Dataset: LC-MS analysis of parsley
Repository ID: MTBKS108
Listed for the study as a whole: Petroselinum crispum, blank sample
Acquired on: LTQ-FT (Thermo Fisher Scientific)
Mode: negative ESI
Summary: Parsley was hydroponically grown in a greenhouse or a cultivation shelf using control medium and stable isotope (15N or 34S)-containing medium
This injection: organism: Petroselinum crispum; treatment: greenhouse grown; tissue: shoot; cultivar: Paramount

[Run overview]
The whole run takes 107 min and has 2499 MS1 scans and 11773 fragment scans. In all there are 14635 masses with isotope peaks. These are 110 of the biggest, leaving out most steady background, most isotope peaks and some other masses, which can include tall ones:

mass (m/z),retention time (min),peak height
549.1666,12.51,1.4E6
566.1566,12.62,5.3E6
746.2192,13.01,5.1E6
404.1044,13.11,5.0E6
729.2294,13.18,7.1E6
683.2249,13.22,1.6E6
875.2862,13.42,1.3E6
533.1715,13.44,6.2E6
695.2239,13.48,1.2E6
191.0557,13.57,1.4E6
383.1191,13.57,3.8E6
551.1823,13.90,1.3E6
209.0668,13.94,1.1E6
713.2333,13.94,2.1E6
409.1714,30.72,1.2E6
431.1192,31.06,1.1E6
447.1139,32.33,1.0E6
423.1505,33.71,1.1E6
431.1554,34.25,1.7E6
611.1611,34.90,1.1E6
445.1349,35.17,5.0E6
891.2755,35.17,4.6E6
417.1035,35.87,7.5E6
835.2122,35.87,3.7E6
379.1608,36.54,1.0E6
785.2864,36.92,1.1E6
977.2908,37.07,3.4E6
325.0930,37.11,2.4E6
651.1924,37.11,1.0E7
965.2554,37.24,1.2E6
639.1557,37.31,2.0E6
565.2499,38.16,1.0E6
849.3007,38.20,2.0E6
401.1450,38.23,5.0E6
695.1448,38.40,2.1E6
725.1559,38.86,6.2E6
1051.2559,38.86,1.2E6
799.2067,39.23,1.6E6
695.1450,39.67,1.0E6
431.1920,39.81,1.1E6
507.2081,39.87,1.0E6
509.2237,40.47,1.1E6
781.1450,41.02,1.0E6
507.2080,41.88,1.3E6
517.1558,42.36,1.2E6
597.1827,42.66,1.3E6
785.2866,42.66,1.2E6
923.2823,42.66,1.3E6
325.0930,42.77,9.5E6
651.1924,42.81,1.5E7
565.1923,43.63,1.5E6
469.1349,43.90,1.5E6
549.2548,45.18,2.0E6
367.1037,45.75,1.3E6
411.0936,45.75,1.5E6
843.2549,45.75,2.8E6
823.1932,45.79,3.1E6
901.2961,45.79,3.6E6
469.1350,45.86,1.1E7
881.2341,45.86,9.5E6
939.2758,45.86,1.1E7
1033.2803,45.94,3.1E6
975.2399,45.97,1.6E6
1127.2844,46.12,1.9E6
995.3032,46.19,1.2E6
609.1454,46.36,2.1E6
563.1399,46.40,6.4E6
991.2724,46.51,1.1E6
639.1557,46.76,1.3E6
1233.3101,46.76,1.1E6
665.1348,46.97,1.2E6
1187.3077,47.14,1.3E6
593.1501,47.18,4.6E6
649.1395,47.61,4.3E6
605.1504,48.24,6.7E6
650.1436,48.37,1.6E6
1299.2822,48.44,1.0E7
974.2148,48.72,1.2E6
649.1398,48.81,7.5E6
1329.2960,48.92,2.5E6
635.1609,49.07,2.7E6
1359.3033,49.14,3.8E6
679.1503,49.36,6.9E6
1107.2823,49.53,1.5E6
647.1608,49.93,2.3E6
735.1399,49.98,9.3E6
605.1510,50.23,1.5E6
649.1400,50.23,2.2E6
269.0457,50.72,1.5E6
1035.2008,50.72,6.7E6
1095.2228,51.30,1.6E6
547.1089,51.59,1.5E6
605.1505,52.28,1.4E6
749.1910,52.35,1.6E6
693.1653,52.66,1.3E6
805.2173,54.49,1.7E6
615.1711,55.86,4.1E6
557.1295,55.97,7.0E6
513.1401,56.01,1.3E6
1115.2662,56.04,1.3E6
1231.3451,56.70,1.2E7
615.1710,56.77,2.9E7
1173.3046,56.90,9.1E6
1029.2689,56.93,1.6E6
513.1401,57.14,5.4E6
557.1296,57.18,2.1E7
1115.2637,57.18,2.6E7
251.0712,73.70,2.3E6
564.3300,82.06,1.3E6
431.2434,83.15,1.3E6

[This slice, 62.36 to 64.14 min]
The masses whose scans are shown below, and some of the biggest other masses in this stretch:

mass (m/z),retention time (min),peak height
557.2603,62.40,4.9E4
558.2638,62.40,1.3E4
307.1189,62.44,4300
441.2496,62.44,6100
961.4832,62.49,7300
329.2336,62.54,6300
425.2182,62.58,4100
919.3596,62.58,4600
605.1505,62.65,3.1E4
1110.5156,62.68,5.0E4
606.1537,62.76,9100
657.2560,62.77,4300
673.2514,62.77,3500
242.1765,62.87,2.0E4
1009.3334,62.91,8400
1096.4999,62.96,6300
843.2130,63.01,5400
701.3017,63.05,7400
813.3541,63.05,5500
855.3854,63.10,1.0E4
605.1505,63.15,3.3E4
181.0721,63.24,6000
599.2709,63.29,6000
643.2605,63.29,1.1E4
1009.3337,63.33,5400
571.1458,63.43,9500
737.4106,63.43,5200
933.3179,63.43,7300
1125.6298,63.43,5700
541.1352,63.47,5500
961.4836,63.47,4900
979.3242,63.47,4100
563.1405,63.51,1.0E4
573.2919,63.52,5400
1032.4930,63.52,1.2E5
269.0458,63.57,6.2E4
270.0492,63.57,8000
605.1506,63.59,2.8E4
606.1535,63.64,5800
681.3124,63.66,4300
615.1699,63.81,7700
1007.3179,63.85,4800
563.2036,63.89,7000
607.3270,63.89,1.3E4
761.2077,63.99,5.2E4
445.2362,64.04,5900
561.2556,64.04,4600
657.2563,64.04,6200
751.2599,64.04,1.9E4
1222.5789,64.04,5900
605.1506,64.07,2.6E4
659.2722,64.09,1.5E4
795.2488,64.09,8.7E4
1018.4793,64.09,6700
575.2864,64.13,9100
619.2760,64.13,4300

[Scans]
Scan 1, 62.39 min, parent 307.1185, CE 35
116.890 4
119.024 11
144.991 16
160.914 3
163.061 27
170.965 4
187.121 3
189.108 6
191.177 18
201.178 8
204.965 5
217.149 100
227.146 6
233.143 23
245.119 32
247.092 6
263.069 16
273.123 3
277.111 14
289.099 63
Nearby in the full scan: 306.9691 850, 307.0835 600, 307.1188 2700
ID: Best ion formula, uncertain: C16H19O6-. Some main peaks are unassigned, so the spectrum may be mixed.

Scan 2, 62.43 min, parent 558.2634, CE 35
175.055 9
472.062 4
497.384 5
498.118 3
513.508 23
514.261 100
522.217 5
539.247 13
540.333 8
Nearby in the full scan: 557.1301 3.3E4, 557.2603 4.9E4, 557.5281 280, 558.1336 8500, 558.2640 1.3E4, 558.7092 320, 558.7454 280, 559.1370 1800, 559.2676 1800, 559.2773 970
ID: No annotation.

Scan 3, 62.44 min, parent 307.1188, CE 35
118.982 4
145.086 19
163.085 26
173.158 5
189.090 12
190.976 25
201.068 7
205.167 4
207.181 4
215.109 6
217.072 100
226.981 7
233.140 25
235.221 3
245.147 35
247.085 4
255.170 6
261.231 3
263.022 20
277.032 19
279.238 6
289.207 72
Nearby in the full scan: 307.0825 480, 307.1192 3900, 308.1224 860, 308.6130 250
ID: Best ion formula, uncertain: C16H19O6-. Some main peaks are unassigned, so the spectrum may be mixed.

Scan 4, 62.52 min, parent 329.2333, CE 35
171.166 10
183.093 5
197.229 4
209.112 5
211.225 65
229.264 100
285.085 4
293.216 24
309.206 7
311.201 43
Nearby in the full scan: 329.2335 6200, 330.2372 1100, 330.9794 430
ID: Best ion formula, uncertain: C18H33O5-. Some main peaks are unassigned, so the spectrum may be mixed.

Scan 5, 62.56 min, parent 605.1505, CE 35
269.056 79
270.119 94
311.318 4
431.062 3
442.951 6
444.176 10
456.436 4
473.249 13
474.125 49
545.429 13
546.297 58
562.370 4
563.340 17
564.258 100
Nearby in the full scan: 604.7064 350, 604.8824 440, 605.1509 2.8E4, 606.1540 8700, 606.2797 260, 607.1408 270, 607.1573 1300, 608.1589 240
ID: Best ion formula, uncertain: C28H29O15-. A better scan would help confirm this. Some main peaks are unassigned, so the spectrum may be mixed.

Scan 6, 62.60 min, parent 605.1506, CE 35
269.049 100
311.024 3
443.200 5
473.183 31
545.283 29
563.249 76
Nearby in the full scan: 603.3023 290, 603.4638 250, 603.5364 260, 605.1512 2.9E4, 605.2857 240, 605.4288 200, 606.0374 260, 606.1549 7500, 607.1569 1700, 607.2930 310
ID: Best ion formula, uncertain: C28H29O15-. A better scan would help confirm this.

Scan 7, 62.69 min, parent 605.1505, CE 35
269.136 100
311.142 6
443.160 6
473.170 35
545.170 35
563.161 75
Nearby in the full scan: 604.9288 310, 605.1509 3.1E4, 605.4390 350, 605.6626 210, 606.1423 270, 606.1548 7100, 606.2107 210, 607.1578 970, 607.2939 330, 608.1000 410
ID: Best ion formula, uncertain: C28H29O15-. A better scan would help confirm this.

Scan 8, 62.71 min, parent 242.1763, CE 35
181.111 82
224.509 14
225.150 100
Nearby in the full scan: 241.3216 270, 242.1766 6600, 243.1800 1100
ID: Best ion formula, uncertain: C13H24NO3-. A better scan would help confirm this. Confidence 0.86.
Peak assignments: 181.111 = C10H15NO2-• | 225.150 = C13H21O3- loss of NH3

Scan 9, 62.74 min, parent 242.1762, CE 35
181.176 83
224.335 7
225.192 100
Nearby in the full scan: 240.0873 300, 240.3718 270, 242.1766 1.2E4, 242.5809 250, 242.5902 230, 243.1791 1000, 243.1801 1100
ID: Best ion formula, uncertain: C13H24NO3-. A better scan would help confirm this. Some main peaks are unassigned, so the spectrum may be mixed.

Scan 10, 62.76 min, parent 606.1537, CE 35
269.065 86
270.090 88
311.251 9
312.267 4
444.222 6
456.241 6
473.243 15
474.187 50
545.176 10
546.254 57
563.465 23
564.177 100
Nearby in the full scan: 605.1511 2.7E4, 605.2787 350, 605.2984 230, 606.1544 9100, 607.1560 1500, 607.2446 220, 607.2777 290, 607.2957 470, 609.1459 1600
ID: Best ion formula, uncertain: C28H29O15-. The selected precursor is its M+1 isotope peak.

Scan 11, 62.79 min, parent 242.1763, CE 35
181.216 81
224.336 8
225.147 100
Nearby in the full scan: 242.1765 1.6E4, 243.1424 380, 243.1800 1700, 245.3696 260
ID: Best ion formula, uncertain: C13H24NO3-.

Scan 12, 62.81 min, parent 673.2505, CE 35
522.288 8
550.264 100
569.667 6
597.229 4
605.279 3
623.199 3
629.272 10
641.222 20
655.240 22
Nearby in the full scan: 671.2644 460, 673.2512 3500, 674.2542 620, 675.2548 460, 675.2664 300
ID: C34H40F2N2O8P- fits the precursor's mass; [M-H]- of C34H41F2N2O8P. Structure not assigned.
Peak assignments: 641.222 = C33H36F2N2O7P- loss of CH4O | 655.240 = C34H38F2N2O7P- loss of H2O

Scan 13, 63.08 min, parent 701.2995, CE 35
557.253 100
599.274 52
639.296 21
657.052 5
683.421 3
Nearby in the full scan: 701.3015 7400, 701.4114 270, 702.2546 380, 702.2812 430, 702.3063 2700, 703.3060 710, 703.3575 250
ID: Formula candidates: C39H46N2O8P-, score 0.10.

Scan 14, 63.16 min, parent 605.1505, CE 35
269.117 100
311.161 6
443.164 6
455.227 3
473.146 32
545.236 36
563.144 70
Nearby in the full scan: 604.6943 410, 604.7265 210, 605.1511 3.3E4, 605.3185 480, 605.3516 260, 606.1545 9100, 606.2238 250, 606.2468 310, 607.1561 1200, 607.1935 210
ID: Best ion formula, uncertain: C28H29O15-. A better scan would help confirm this.

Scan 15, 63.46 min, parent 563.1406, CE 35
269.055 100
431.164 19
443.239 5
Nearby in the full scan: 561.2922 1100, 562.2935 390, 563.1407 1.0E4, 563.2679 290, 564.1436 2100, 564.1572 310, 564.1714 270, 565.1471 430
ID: Composition C26H27O14-; not identified further. A better scan would help confirm this. Some main peaks are unassigned, so the spectrum may be mixed.

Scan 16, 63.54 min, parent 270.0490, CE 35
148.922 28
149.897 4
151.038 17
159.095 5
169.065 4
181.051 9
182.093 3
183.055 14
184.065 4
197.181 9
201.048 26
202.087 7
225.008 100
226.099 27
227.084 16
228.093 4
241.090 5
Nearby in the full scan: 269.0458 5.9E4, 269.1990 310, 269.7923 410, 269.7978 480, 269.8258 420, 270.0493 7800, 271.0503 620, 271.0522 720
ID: Best ion formula, uncertain: C15H9O5-. The selected precursor is its M+1 isotope peak.

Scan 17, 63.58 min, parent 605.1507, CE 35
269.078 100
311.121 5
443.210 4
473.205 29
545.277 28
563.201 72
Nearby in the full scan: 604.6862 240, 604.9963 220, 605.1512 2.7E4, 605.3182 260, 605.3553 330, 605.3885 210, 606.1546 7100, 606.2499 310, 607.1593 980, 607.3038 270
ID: Best ion formula, uncertain: C28H29O15-. A better scan would help confirm this. Some main peaks are unassigned, so the spectrum may be mixed.

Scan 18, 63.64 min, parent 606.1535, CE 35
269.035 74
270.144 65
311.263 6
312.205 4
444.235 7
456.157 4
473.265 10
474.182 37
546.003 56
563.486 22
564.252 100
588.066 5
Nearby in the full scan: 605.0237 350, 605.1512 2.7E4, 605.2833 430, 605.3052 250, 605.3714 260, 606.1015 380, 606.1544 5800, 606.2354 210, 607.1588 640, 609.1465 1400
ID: Best ion formula, uncertain: C28H29O15-. The selected precursor is its M+1 isotope peak.

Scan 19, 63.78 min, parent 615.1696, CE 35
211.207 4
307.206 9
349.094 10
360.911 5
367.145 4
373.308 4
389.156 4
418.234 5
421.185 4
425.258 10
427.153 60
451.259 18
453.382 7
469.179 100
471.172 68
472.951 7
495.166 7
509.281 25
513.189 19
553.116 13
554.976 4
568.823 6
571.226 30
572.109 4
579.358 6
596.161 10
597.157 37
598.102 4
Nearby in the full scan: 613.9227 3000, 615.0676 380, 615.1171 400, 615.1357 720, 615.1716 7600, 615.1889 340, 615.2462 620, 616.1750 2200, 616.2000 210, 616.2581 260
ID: Formula candidates: C32H25F2N4O7-, score 0.50; C28H35BrF3N2O5-, score 0.50.

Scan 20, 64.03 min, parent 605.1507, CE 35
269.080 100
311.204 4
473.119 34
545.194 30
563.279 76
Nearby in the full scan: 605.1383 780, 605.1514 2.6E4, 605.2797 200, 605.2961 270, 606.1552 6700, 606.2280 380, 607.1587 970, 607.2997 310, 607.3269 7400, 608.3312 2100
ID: Best ion formula, uncertain: C28H29O15-. A better scan would help confirm this. Some main peaks are unassigned, so the spectrum may be mixed.

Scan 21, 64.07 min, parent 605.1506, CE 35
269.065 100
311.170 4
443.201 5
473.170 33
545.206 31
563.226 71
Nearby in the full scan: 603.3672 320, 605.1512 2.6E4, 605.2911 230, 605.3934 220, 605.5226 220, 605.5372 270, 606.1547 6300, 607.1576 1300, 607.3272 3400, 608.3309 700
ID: Best ion formula, uncertain: C28H29O15-. A better scan would help confirm this. Some main peaks are unassigned, so the spectrum may be mixed.

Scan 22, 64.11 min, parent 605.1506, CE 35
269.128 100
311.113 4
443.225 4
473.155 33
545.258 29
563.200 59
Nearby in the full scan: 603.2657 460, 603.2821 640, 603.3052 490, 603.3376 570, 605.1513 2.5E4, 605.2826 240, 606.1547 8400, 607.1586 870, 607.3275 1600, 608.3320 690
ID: Best ion formula, uncertain: C28H29O15-. A better scan would help confirm this. Some main peaks are unassigned, so the spectrum may be mixed.

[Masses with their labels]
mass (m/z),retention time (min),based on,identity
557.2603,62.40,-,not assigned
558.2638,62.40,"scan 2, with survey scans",probably an isotope peak of 557.2603
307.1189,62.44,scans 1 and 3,tentatively C16H19O6- (the spectrum may be mixed)
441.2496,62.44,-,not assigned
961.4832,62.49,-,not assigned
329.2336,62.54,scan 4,tentatively C18H33O5- (the spectrum may be mixed)
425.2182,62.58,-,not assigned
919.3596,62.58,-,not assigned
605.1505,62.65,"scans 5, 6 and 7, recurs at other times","tentatively C28H29O15- (the spectrum may be mixed) (perhaps background, or a peak's tail)"
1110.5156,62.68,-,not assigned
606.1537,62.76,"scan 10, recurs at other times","perhaps an isotope peak of C28H29O15- (perhaps background, or a peak's tail)"
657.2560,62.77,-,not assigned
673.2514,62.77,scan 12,probably C34H41F2N2O8P [M-H]-
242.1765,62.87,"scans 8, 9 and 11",tentatively C13H24NO3-
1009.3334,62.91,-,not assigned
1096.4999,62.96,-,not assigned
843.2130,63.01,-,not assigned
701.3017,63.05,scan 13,not assigned
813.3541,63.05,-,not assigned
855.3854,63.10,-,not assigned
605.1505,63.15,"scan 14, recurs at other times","tentatively C28H29O15- (perhaps background, or a peak's tail)"
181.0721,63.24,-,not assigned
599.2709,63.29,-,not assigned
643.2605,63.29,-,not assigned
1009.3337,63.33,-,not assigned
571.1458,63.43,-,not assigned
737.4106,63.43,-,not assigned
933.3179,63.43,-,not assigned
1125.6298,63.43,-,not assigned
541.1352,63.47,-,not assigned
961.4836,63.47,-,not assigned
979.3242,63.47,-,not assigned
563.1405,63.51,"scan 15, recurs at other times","probably C26H27O14- (the spectrum may be mixed) (perhaps background, or a peak's tail)"
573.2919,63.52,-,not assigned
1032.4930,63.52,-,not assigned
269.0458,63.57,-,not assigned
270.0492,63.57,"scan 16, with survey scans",probably an isotope peak of 269.0458
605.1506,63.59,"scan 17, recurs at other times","tentatively C28H29O15- (the spectrum may be mixed) (perhaps background, or a peak's tail)"
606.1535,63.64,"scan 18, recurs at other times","perhaps an isotope peak of C28H29O15- (perhaps background, or a peak's tail)"
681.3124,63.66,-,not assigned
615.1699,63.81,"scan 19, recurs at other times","not assigned (perhaps background, or a peak's tail)"
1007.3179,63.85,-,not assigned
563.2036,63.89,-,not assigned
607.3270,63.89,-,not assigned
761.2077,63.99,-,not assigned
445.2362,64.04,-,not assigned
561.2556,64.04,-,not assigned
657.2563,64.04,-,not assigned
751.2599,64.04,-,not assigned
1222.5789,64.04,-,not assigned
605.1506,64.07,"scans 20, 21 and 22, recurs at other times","tentatively C28H29O15- (the spectrum may be mixed) (perhaps background, or a peak's tail)"
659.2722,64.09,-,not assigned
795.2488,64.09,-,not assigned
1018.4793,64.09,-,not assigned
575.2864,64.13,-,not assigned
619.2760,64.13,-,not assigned